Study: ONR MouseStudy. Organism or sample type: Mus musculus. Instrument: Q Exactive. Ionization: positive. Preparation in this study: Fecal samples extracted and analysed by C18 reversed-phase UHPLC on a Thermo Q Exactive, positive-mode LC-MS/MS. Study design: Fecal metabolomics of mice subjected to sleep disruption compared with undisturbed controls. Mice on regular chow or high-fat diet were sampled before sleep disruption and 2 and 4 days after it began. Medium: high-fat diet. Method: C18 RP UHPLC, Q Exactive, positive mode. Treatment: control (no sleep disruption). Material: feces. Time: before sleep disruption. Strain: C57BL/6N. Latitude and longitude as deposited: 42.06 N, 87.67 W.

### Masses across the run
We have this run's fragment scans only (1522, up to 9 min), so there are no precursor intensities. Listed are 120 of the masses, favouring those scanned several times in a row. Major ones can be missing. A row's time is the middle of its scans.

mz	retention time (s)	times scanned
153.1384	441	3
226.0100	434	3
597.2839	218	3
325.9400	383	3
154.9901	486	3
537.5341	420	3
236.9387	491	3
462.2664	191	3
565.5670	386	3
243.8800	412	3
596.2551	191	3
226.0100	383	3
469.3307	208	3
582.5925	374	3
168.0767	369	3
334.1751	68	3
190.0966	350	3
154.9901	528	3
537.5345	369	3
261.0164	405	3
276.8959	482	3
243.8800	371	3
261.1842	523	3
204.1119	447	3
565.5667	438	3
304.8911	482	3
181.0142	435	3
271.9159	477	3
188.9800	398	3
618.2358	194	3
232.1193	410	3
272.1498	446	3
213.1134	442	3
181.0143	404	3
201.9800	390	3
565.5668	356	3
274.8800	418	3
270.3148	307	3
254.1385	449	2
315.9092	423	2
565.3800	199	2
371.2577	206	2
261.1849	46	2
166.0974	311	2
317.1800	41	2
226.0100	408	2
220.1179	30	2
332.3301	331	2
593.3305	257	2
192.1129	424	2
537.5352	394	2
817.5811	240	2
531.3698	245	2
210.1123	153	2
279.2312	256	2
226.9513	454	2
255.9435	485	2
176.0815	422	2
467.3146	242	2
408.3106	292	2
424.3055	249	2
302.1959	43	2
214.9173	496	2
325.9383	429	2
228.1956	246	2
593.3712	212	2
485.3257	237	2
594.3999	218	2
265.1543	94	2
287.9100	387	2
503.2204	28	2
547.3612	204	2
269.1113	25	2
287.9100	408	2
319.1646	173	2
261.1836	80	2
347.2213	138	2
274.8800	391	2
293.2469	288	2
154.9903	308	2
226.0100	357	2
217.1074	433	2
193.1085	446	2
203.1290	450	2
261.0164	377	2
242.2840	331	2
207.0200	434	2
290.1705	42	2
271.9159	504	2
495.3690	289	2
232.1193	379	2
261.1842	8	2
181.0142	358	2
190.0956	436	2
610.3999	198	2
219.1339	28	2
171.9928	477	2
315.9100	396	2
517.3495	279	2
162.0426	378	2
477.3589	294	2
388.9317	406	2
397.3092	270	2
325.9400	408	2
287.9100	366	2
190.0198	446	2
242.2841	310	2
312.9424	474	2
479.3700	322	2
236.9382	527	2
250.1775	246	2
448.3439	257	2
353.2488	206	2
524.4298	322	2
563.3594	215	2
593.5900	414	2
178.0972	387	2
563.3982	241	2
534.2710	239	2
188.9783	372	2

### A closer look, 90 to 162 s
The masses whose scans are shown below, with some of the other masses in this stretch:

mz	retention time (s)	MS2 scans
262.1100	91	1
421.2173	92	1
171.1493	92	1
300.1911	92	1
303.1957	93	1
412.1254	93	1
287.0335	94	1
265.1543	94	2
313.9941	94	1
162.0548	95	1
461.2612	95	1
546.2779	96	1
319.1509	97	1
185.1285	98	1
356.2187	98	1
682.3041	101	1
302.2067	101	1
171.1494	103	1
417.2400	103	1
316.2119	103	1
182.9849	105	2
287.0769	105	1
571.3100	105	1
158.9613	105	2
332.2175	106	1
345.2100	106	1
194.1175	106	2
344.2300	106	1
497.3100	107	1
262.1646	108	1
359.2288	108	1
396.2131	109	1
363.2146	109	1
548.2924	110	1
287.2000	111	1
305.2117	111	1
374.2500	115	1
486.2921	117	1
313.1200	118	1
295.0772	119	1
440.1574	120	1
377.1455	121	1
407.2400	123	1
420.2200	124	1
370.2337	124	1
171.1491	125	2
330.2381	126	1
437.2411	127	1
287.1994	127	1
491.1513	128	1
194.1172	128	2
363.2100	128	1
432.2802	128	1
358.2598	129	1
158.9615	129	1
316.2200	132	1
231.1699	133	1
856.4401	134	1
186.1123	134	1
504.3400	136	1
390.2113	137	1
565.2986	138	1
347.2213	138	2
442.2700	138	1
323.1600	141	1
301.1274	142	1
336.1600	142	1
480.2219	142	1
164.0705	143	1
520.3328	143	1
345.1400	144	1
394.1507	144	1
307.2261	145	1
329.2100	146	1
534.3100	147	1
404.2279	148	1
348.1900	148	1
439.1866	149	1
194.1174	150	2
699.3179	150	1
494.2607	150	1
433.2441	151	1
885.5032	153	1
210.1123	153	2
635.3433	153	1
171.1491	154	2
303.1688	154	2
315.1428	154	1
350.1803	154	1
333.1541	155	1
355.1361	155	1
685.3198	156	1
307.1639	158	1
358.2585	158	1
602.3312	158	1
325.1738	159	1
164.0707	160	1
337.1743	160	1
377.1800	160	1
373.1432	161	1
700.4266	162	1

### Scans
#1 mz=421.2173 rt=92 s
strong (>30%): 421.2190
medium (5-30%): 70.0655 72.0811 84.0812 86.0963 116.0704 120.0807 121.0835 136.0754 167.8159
By mass alone: 120.0807 C8H10N+, 116.0704 C5H10NO2+, 86.0963 C5H12N+, 84.0812 C5H10N+, 72.0811 C4H10N+, 70.0655 C4H8N+. Often a marker: 120.0807 (phenylalanine immonium), 86.0963 (leucine or isoleucine immonium), 84.0812 (lysine or pipecolate immonium); isomers are possible. Tentative formulas, best first: C18H33N2O9+ 0.28. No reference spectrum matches.

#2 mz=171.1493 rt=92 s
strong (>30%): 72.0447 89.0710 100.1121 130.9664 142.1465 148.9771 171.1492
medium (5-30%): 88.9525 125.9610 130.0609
Ion C9H19N2O+, likely [M+H]+ of C9H18N2O; structure open.
Peak formulas, by exact mass:
- 171.1492: C9H19N2O+ precursor
- 100.1121: C6H14N+
- 89.0710: C3H9N2O+
- 72.0447: C3H6NO+
Possible structures for C9H18N2O [M+H]+ (probability):
- 3-Cyclohexyl-1,1-dimethylurea, CN(C)C(=O)NC1CCCCC1, p=32%
- 1-Cyclohexyl-3-ethylurea, CCNC(=O)NC1CCCCC1, p=4%
- something else, p=64%

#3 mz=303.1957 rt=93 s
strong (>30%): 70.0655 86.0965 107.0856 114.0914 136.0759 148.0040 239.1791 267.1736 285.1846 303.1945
Precursor loses H2O to 285.1846, 2 H2O to 267.1736, CH2O2 + H2O to 239.1791. By mass alone: 107.0856 C8H11+, 86.0965 C5H12N+, 70.0655 C4H8N+. Often a marker: 86.0965 (leucine or isoleucine immonium), 70.0655 (proline immonium); isomers are possible. No confident formula. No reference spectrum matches.

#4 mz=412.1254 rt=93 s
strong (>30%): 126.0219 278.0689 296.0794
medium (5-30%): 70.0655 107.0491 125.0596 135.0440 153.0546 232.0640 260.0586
Precursor loses C6H12O6 to 232.0640. By mass alone: 70.0655 C4H8N+. Tentative formulas, best first: C15H26NO10S+ 0.32. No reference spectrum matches.

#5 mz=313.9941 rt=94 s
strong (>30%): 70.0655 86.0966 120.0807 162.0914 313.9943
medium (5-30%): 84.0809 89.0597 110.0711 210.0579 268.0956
By mass alone: 89.0597 C4H9O2+, 86.0966 C5H12N+, 84.0809 C5H10N+, 70.0655 C4H8N+. Often a marker: 89.0597 (polyethylene glycol unit), 86.0966 (leucine or isoleucine immonium), 84.0809 (lysine or pipecolate immonium); isomers are possible. Tentative formulas, best first: C13H14BrClNO+ 0.22; C11H13BrN3OS+ 0.11. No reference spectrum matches.

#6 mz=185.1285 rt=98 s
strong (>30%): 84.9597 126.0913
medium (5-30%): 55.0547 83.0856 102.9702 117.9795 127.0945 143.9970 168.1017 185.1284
Ion C9H17N2O2+, likely [M+H]+ of C9H16N2O2; structure open. This scan alone may not settle the call.
Peak formulas, by exact mass:
- 185.1284: C9H17N2O2+ precursor
- 168.1017: C9H14NO2+
- 126.0913: C7H12NO+
- 83.0856: C6H11+
- 55.0547: C4H7+

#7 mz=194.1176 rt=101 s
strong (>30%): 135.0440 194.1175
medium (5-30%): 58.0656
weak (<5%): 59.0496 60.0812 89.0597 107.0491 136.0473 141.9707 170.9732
Ion C11H16NO2+, likely [M]+ of C11H16NO2; structure open.
Peak formulas, by exact mass:
- 194.1175: C11H16NO2+ precursor
- 135.0440: C8H7O2+
- 107.0491: C7H7O+
- 59.0496: C3H7O+
- 58.0656: C3H8N+
Possible structures for C11H16NO2 [M]+ (probability):
- (4-carboxyphenyl)methyl-trimethylazanium, C[N+](C)(C)Cc1ccc(C(=O)O)cc1, p=56%
- (3-carboxyphenyl)methyl-trimethylazanium, C[N+](C)(C)Cc1cccc(C(=O)O)c1, p=6%
- something else, p=38%

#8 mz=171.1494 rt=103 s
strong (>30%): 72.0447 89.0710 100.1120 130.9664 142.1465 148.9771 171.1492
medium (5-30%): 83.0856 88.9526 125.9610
Ion C9H19N2O+, likely [M+H]+ of C9H18N2O; structure open.
Peak formulas, by exact mass:
- 171.1492: C9H19N2O+ precursor
- 100.1120: C6H14N+
- 89.0710: C3H9N2O+
- 83.0856: C6H11+
- 72.0447: C3H6NO+
Possible structures for C9H18N2O [M+H]+ (probability):
- 3-Cyclohexyl-1,1-dimethylurea, CN(C)C(=O)NC1CCCCC1, p=32%
- 1-Cyclohexyl-3-ethylurea, CCNC(=O)NC1CCCCC1, p=4%
- something else, p=64%

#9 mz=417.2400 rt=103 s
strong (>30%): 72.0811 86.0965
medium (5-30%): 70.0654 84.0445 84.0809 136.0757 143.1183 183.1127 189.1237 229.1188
By mass alone: 143.1183 C7H15N2O+, 86.0965 C5H12N+, 84.0809 C5H10N+, 84.0445 C4H6NO+, 72.0811 C4H10N+, 70.0654 C4H8N+. Often a marker: 86.0965 (leucine or isoleucine immonium), 84.0809 (lysine or pipecolate immonium), 70.0654 (proline immonium); isomers are possible. No confident formula. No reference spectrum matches.

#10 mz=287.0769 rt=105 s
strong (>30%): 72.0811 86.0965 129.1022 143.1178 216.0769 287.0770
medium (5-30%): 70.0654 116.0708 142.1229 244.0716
Precursor loses HNCO to 244.0716. By mass alone: 116.0708 C5H10NO2+, 86.0965 C5H12N+, 72.0811 C4H10N+, 70.0654 C4H8N+. Often a marker: 86.0965 (leucine or isoleucine immonium), 70.0654 (proline immonium); isomers are possible. No confident formula. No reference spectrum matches.

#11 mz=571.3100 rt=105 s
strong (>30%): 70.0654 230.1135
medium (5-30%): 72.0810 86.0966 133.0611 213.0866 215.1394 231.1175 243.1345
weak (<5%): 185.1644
By mass alone: 86.0966 C5H12N+, 72.0810 C4H10N+, 70.0654 C4H8N+. Often a marker: 86.0966 (leucine or isoleucine immonium), 70.0654 (proline immonium); isomers are possible. No confident formula. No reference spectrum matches.

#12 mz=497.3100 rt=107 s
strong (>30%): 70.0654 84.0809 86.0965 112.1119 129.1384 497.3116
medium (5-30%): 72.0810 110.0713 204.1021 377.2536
Ion C28H41N4O4+, likely [M+H]+ of C28H40N4O4; structure open.
Peak formulas, by exact mass:
- 497.3116: C28H41N4O4+ precursor
- 377.2536: C20H33N4O3+
- 204.1021: C12H14NO2+
- 129.1384: C7H17N2+
- 112.1119: C7H14N+
- 110.0713: C5H8N3+
- 86.0965: C5H12N+
- 84.0809: C5H10N+
- 72.0810: C4H10N+
- 70.0654: C4H8N+
Possible structures for C28H40N4O4 [M+H]+ (probability):
- O=C1CC(c2ccc(O)cc2)NCCCNCCCCN(C(=O)CCc2ccc(O)cc2)CCCN1 (in silico), p=20%
- something else, p=80%

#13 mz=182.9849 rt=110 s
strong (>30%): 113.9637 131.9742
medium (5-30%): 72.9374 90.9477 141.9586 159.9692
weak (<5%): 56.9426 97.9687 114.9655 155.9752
Reads as inorganic or metal-containing ion.

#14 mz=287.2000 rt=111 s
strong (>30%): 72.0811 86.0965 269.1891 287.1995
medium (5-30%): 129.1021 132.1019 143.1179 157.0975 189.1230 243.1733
Precursor loses H2O to 269.1891. By mass alone: 86.0965 C5H12N+, 72.0811 C4H10N+. Often a marker: 86.0965 (leucine or isoleucine immonium); isomers are possible. No confident formula. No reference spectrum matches.

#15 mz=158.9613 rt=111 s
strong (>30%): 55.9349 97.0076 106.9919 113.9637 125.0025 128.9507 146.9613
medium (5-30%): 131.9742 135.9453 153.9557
Reads as salt cluster ion.

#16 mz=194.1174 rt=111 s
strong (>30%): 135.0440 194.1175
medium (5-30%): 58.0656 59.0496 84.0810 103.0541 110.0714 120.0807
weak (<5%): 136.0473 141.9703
Ion C11H16NO2+, likely [M+H]+ of C11H15NO2; structure open.
Peak formulas, by exact mass:
- 194.1175: C11H16NO2+ precursor
- 135.0440: C8H7O2+
- 120.0807: C8H10N+
- 103.0541: C8H7+
- 84.0810: C5H10N+
- 59.0496: C3H7O+
- 58.0656: C3H8N+
Possible structures for C11H16NO2 [M]+ (probability):
- (4-carboxyphenyl)methyl-trimethylazanium, C[N+](C)(C)Cc1ccc(C(=O)O)cc1, p=6%
- (3-carboxyphenyl)methyl-trimethylazanium, C[N+](C)(C)Cc1cccc(C(=O)O)c1, p=4%
- something else, p=90%

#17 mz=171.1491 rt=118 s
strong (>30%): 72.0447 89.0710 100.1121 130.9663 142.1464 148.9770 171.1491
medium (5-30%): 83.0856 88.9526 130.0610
Ion C9H19N2O+, likely [M+H]+ of C9H18N2O; structure open.
Peak formulas, by exact mass:
- 171.1491: C9H19N2O+ precursor
- 100.1121: C6H14N+
- 89.0710: C3H9N2O+
- 83.0856: C6H11+
- 72.0447: C3H6NO+
Possible structures for C9H18N2O [M+H]+ (probability):
- 3-Cyclohexyl-1,1-dimethylurea, CN(C)C(=O)NC1CCCCC1, p=32%
- 1-Cyclohexyl-3-ethylurea, CCNC(=O)NC1CCCCC1, p=4%
- something else, p=64%

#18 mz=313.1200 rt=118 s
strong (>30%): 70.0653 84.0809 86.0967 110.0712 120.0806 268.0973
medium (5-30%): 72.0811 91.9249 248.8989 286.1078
By mass alone: 120.0806 C8H10N+, 86.0967 C5H12N+, 84.0809 C5H10N+, 72.0811 C4H10N+, 70.0653 C4H8N+. Often a marker: 120.0806 (phenylalanine immonium), 86.0967 (leucine or isoleucine immonium), 84.0809 (lysine or pipecolate immonium); isomers are possible. No confident formula. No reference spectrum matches.

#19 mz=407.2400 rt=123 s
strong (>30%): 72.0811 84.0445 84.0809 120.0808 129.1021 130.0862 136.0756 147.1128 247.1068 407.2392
By mass alone: 120.0808 C8H10N+, 84.0809 C5H10N+, 84.0445 C4H6NO+, 72.0811 C4H10N+. Often a marker: 120.0808 (phenylalanine immonium), 84.0809 (lysine or pipecolate immonium), 84.0445 (glutamate or glutamine fragment); isomers are possible. No confident formula. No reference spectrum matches.

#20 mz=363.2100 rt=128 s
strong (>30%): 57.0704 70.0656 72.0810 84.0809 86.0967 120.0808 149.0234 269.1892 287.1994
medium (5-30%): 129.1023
Tentative composition C19H28N3O4+. The selected precursor is its M+1 isotope peak.

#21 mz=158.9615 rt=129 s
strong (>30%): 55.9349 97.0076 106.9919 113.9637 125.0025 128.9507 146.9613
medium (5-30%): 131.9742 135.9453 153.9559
Reads as salt cluster ion.

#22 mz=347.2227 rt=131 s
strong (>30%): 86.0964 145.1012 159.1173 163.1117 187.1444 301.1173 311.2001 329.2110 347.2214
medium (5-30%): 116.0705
Precursor loses H2O to 329.2110. By mass alone: 159.1173 C12H15+, 145.1012 C11H13+, 116.0705 C5H10NO2+, 86.0964 C5H12N+. Often a marker: 86.0964 (leucine or isoleucine immonium); isomers are possible. No confident formula. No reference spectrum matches.

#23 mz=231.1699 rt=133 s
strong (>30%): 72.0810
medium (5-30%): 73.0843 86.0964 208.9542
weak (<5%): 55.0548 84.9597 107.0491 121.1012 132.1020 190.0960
Ion C11H23N2O3+, likely [M+H]+ of C11H22N2O3; structure open. Class: Carboxylic acids and derivatives.
Peak formulas, by exact mass:
- 132.1020: C6H14NO2+
- 121.1012: C9H13+
- 86.0964: C5H12N+
- 72.0810: C4H10N+
Possible structures for C11H22N2O3 [M+H]+ (probability):
- Valylleucine, CC(C)CC(NC(=O)C(N)C(C)C)C(=O)O, p=8%
- ValylIsoleucine, CCC(C)C(NC(=O)C(N)C(C)C)C(=O)O, p=5%
- something else, p=87%

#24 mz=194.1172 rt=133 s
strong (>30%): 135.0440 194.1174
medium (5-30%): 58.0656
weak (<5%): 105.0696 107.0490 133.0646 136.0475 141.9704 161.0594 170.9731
Ion C11H16NO2+, likely [M]+ of C11H16NO2; structure open.
Peak formulas, by exact mass:
- 194.1174: C11H16NO2+ precursor
- 135.0440: C8H7O2+
- 133.0646: C9H9O+
- 107.0490: C7H7O+
- 105.0696: C8H9+
- 58.0656: C3H8N+
Possible structures for C11H16NO2 [M]+ (probability):
- (4-carboxyphenyl)methyl-trimethylazanium, C[N+](C)(C)Cc1ccc(C(=O)O)cc1, p=56%
- (3-carboxyphenyl)methyl-trimethylazanium, C[N+](C)(C)Cc1cccc(C(=O)O)c1, p=6%
- something else, p=38%

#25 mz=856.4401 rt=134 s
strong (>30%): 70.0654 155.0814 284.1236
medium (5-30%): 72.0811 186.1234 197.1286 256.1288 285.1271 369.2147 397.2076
Ion C37H62N9O14+, likely [M+H]+ of C37H61N9O14; structure open. Class: Carboxylic acids and derivatives.
Peak formulas, by exact mass:
- 197.1286: C10H17N2O2+
- 186.1234: C8H16N3O2+
- 155.0814: C7H11N2O2+
- 72.0811: C4H10N+
- 70.0654: C4H8N+

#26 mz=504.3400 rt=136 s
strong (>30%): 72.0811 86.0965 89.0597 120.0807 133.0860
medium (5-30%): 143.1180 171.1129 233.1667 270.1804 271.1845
Tentative composition C22H50NO11+. This scan alone may not settle the call.
Peak formulas, by exact mass:
- 133.0860: C6H13O3+
- 89.0597: C4H9O2+

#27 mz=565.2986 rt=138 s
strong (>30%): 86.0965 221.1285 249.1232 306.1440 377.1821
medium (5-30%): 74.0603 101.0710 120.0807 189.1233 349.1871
Ion C26H41N6O8+, likely [M+H]+ of C26H40N6O8; structure open. Class: Polypeptides.
Peak formulas, by exact mass:
- 377.1821: C18H25N4O5+
- 306.1440: C15H20N3O4+
- 249.1232: C13H17N2O3+
- 221.1285: C12H17N2O2+
- 189.1233: C8H17N2O3+
- 120.0807: C8H10N+
- 101.0710: C4H9N2O+
- 86.0965: C5H12N+
- 74.0603: C3H8NO+

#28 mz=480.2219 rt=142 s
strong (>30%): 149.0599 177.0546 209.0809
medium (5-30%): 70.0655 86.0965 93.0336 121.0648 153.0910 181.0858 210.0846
Tentative composition C24H34NO9+.
Peak formulas, by exact mass:
- 209.0809: C11H13O4+
- 181.0858: C10H13O3+
- 177.0546: C10H9O3+
- 153.0910: C9H13O2+
- 149.0599: C9H9O2+
- 121.0648: C8H9O+
- 93.0336: C6H5O+

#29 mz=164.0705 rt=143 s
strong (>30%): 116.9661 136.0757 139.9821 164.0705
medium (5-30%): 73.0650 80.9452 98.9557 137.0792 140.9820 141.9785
Tentative composition C9H10NO2+. This scan alone may not settle the call. Some main peaks are unassigned, so the spectrum may be mixed.

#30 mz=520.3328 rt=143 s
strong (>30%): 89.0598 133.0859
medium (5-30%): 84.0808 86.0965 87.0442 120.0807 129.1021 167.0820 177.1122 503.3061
Ion formula C22H50NO12+; adduct and structure open. Class: Organooxygen compounds.
Peak formulas, by exact mass:
- 503.3061: C22H47O12+
- 177.1122: C8H17O4+
- 133.0859: C6H13O3+
- 89.0598: C4H9O2+
- 87.0442: C4H7O2+

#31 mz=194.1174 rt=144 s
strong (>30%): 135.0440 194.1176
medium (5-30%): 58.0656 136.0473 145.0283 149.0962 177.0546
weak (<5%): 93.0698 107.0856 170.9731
Tentative composition C11H16NO2+.
Peak formulas, by exact mass:
- 194.1176: C11H16NO2+ precursor
- 149.0962: C10H13O+
- 135.0440: C8H7O2+
- 107.0856: C8H11+
- 93.0698: C7H9+
- 58.0656: C3H8N+
Possible structures for C11H16NO2 [M]+ (probability):
- (4-carboxyphenyl)methyl-trimethylazanium, C[N+](C)(C)Cc1ccc(C(=O)O)cc1, p=16%
- something else, p=84%

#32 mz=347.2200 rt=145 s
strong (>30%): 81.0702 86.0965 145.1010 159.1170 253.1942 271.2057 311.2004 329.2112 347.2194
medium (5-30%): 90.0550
Precursor loses H2O to 329.2112, 2 H2O to 311.2004. By mass alone: 159.1170 C12H15+, 145.1010 C11H13+, 90.0550 C3H8NO2+, 86.0965 C5H12N+, 81.0702 C6H9+. Often a marker: 86.0965 (leucine or isoleucine immonium); isomers are possible. No confident formula. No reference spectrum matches.

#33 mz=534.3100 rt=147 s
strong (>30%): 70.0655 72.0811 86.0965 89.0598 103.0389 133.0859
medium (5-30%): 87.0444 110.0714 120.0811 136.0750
Tentative composition C22H48NO13+.
Peak formulas, by exact mass:
- 133.0859: C6H13O3+
- 103.0389: C4H7O3+
- 89.0598: C4H9O2+
- 87.0444: C4H7O2+

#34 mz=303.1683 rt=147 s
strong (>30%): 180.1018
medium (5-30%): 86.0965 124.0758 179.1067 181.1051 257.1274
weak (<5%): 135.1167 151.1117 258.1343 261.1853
Precursor loses C2H6O to 257.1274. By mass alone: 86.0965 C5H12N+. Tentative formulas, best first: C17H23N2O3+ 0.09. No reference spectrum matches.

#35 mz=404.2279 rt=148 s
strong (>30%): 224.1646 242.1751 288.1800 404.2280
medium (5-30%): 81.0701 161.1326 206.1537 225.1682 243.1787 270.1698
Ion C19H34NO8+, likely [M+H]+ of C19H33NO8; structure open.
Peak formulas, by exact mass:
- 404.2280: C19H34NO8+ precursor
- 288.1800: C14H26NO5+
- 270.1698: C14H24NO4+
- 242.1751: C13H24NO3+
- 224.1646: C13H22NO2+
- 206.1537: C13H20NO+
- 161.1326: C12H17+
- 81.0701: C6H9+

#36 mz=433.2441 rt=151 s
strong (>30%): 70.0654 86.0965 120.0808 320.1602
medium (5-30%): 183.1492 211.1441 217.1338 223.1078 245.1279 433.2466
Ion C22H33N4O5+, likely [M+H]+ of C22H32N4O5; structure open. Class: Polypeptides.
Peak formulas, by exact mass:
- 433.2466: C22H33N4O5+ precursor
- 320.1602: C16H22N3O4+
- 245.1279: C14H17N2O2+
- 223.1078: C11H15N2O3+
- 217.1338: C13H17N2O+
- 211.1441: C11H19N2O2+
- 183.1492: C10H19N2O+
- 120.0808: C8H10N+
- 86.0965: C5H12N+
- 70.0654: C4H8N+
Possible structures for C22H32N4O5 [M+H]+ (probability):
- CCC(C)C(N)C(=O)N1CCCC1C(=O)NC(Cc1ccccc1)C(=O)NCC(=O)O (in silico), p=13%
- CC(C)CC(N)C(=O)N1CCCC1C(=O)NC(Cc1ccccc1)C(=O)NCC(=O)O (in silico), p=7%
- something else, p=80%

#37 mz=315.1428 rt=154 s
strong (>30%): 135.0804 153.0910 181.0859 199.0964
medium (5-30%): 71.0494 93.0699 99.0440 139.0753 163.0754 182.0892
Ion formula C15H23O7+; adduct and structure open. Another ion of the same compound would help confirm this.
Peak formulas, by exact mass:
- 199.0964: C10H15O4+
- 181.0859: C10H13O3+
- 163.0754: C10H11O2+
- 153.0910: C9H13O2+
- 139.0753: C8H11O2+
- 135.0804: C9H11O+
- 99.0440: C5H7O2+
- 93.0699: C7H9+
- 71.0494: C4H7O+

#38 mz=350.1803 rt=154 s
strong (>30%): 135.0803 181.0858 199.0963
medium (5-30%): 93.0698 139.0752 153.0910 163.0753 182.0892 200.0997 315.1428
Ion C15H28NO8+, likely [M+NH4]+ of C15H24O8; structure open.
Peak formulas, by exact mass:
- 315.1428: C15H23O7+
- 199.0963: C10H15O4+
- 181.0858: C10H13O3+
- 163.0753: C10H11O2+
- 153.0910: C9H13O2+
- 139.0752: C8H11O2+
- 135.0803: C9H11O+
- 93.0698: C7H9+

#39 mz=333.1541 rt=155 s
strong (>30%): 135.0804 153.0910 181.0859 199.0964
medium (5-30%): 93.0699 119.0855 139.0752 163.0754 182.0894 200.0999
Appears at about the same time as scan 38, and together they fit one molecule, C15H24O8, as [M+NH4]+ there and [M+H]+ here. That would make the ion C15H25O8+.
Peak formulas, by exact mass:
- 199.0964: C10H15O4+
- 181.0859: C10H13O3+
- 163.0754: C10H11O2+
- 153.0910: C9H13O2+
- 139.0752: C8H11O2+
- 135.0804: C9H11O+
- 119.0855: C9H11+
- 93.0699: C7H9+

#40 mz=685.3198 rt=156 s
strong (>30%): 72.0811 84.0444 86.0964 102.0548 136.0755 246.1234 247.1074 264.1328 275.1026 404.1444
Ion C33H45N6O10+, likely [M+H]+ of C33H44N6O10; structure open. Class: Carboxylic acids and derivatives.
Peak formulas, by exact mass:
- 404.1444: C19H22N3O7+
- 247.1074: C13H15N2O3+
- 246.1234: C13H16N3O2+
- 136.0755: C8H10NO+
- 102.0548: C4H8NO2+
- 86.0964: C5H12N+
- 84.0444: C4H6NO+
- 72.0811: C4H10N+
Possible structures for C33H44N6O10 [M+H]+ (probability):
- CC(C)C(NC(=O)C(CCC(=O)O)NC(=O)C(Cc1ccc(O)cc1)NC(=O)C(N)CCC(N)=O)C(=O)NC(Cc1ccccc1)C(=O)O (in silico), p=23%
- something else, p=77%

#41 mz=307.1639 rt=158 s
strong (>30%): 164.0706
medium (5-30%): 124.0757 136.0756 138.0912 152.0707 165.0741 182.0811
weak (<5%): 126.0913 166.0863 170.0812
Ion formula C16H23N2O4+; adduct and structure open.
Peak formulas, by exact mass:
- 182.0811: C9H12NO3+
- 166.0863: C9H12NO2+
- 164.0706: C9H10NO2+
- 152.0707: C8H10NO2+
- 138.0912: C8H12NO+
- 136.0756: C8H10NO+
- 124.0757: C7H10NO+

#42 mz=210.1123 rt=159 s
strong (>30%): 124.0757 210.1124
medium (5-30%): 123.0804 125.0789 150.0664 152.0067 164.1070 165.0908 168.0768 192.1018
Ion formula C11H16NO3+; adduct and structure open.
Peak formulas, by exact mass:
- 210.1124: C11H16NO3+ precursor
- 192.1018: C11H14NO2+
- 165.0908: C10H13O2+
- 164.1070: C10H14NO+
- 124.0757: C7H10NO+
- 123.0804: C8H11O+

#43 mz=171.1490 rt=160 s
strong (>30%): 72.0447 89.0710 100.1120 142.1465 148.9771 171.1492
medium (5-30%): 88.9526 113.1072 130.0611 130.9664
Ion C9H19N2O+, likely [M+H]+ of C9H18N2O; structure open.
Peak formulas, by exact mass:
- 171.1492: C9H19N2O+ precursor
- 113.1072: C6H13N2+
- 100.1120: C6H14N+
- 89.0710: C3H9N2O+
- 72.0447: C3H6NO+
Possible structures for C9H18N2O [M+H]+ (probability):
- 3-Cyclohexyl-1,1-dimethylurea, CN(C)C(=O)NC1CCCCC1, p=32%
- 1-Cyclohexyl-3-ethylurea, CCNC(=O)NC1CCCCC1, p=4%
- something else, p=64%

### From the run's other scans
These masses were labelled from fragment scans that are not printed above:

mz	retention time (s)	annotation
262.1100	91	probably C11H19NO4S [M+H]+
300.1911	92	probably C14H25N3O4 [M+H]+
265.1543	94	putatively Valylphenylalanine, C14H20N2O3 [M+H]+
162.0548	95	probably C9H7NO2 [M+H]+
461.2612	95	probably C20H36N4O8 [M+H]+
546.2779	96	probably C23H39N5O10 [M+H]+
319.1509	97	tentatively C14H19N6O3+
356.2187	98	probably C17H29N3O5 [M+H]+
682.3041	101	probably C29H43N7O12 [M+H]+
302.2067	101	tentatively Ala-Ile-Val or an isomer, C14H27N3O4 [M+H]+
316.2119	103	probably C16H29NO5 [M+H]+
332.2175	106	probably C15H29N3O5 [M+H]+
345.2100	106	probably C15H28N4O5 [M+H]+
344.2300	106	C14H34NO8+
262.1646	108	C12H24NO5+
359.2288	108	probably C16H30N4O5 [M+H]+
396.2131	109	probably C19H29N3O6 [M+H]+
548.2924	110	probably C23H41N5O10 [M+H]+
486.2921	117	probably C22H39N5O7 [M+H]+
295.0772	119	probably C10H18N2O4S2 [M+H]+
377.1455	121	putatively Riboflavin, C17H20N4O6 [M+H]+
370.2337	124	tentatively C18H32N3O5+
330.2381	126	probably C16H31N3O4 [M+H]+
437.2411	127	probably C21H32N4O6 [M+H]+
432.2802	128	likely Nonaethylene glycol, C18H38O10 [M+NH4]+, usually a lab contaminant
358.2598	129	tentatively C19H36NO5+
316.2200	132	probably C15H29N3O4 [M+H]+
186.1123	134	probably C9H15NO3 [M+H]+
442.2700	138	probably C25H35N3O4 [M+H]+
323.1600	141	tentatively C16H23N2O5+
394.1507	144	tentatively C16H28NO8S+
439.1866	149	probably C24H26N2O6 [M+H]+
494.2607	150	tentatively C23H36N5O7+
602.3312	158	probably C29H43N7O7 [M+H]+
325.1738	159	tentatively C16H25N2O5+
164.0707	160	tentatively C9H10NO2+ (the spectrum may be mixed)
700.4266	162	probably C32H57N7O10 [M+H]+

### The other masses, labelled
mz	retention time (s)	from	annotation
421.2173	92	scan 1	unassigned
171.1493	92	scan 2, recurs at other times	probably C9H18N2O [M+H]+ (perhaps background, or a peak's tail)
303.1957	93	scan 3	unassigned
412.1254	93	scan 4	unassigned
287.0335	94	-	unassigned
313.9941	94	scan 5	unassigned
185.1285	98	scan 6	probably C9H16N2O2 [M+H]+
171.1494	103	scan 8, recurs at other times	probably C9H18N2O [M+H]+ (perhaps background, or a peak's tail)
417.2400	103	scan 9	unassigned
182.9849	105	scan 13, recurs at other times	probably an inorganic or metal-containing ion (perhaps background, or a peak's tail)
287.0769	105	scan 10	unassigned
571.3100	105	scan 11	unassigned
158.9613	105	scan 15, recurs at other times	probably a salt cluster ion (perhaps background, or a peak's tail)
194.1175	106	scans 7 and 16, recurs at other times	probably C11H16NO2 [M]+ (perhaps background, or a peak's tail)
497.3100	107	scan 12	probably C28H40N4O4 [M+H]+
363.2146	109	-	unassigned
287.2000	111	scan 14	unassigned
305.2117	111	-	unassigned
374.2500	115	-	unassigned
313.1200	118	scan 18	unassigned
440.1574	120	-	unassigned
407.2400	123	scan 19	unassigned
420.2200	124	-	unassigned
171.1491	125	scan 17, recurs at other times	probably C9H18N2O [M+H]+ (perhaps background, or a peak's tail)
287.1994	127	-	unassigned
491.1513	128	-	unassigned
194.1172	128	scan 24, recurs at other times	probably C11H16NO2 [M]+ (perhaps background, or a peak's tail)
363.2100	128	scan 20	perhaps an isotope peak of C19H28N3O4+
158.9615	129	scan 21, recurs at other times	probably a salt cluster ion (perhaps background, or a peak's tail)
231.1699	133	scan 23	probably C11H22N2O3 [M+H]+
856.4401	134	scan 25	probably C37H61N9O14 [M+H]+
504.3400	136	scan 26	tentatively C22H50NO11+
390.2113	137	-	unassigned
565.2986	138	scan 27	probably C26H40N6O8 [M+H]+
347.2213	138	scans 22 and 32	unassigned
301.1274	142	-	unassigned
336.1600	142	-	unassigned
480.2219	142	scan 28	tentatively C24H34NO9+
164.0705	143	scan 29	tentatively C9H10NO2+ (the spectrum may be mixed)
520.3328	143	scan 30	C22H50NO12+
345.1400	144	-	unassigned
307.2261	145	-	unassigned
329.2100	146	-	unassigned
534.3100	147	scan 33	tentatively C22H48NO13+
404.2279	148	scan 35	probably C19H33NO8 [M+H]+
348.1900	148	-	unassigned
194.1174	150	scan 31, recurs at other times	tentatively C11H16NO2+ (perhaps background, or a peak's tail)
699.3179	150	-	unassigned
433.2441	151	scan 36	probably C22H32N4O5 [M+H]+
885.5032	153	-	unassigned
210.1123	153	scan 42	C11H16NO3+
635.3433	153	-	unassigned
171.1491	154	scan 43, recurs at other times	probably C9H18N2O [M+H]+ (perhaps background, or a peak's tail)
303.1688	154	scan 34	unassigned
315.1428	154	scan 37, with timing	probably [M+H-H2O]+ of the molecule that gives 333.1541 (C15H24O8)
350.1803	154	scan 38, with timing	probably [M+NH4]+ of the molecule that gives 333.1541 (C15H24O8)
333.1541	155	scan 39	probably C15H24O8 [M+H]+
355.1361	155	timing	probably [M+Na]+ of the molecule that gives 333.1541 (C15H24O8)
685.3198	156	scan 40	probably C33H44N6O10 [M+H]+
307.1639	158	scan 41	C16H23N2O4+
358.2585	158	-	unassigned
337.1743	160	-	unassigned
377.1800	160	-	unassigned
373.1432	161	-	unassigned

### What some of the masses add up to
- At 155 s, 4 masses probably come from one molecule, C15H24O8: 333.1541 [M+H]+, 355.1361 [M+Na]+, 350.1803 [M+NH4]+ and 315.1428 [M+H-H2O]+.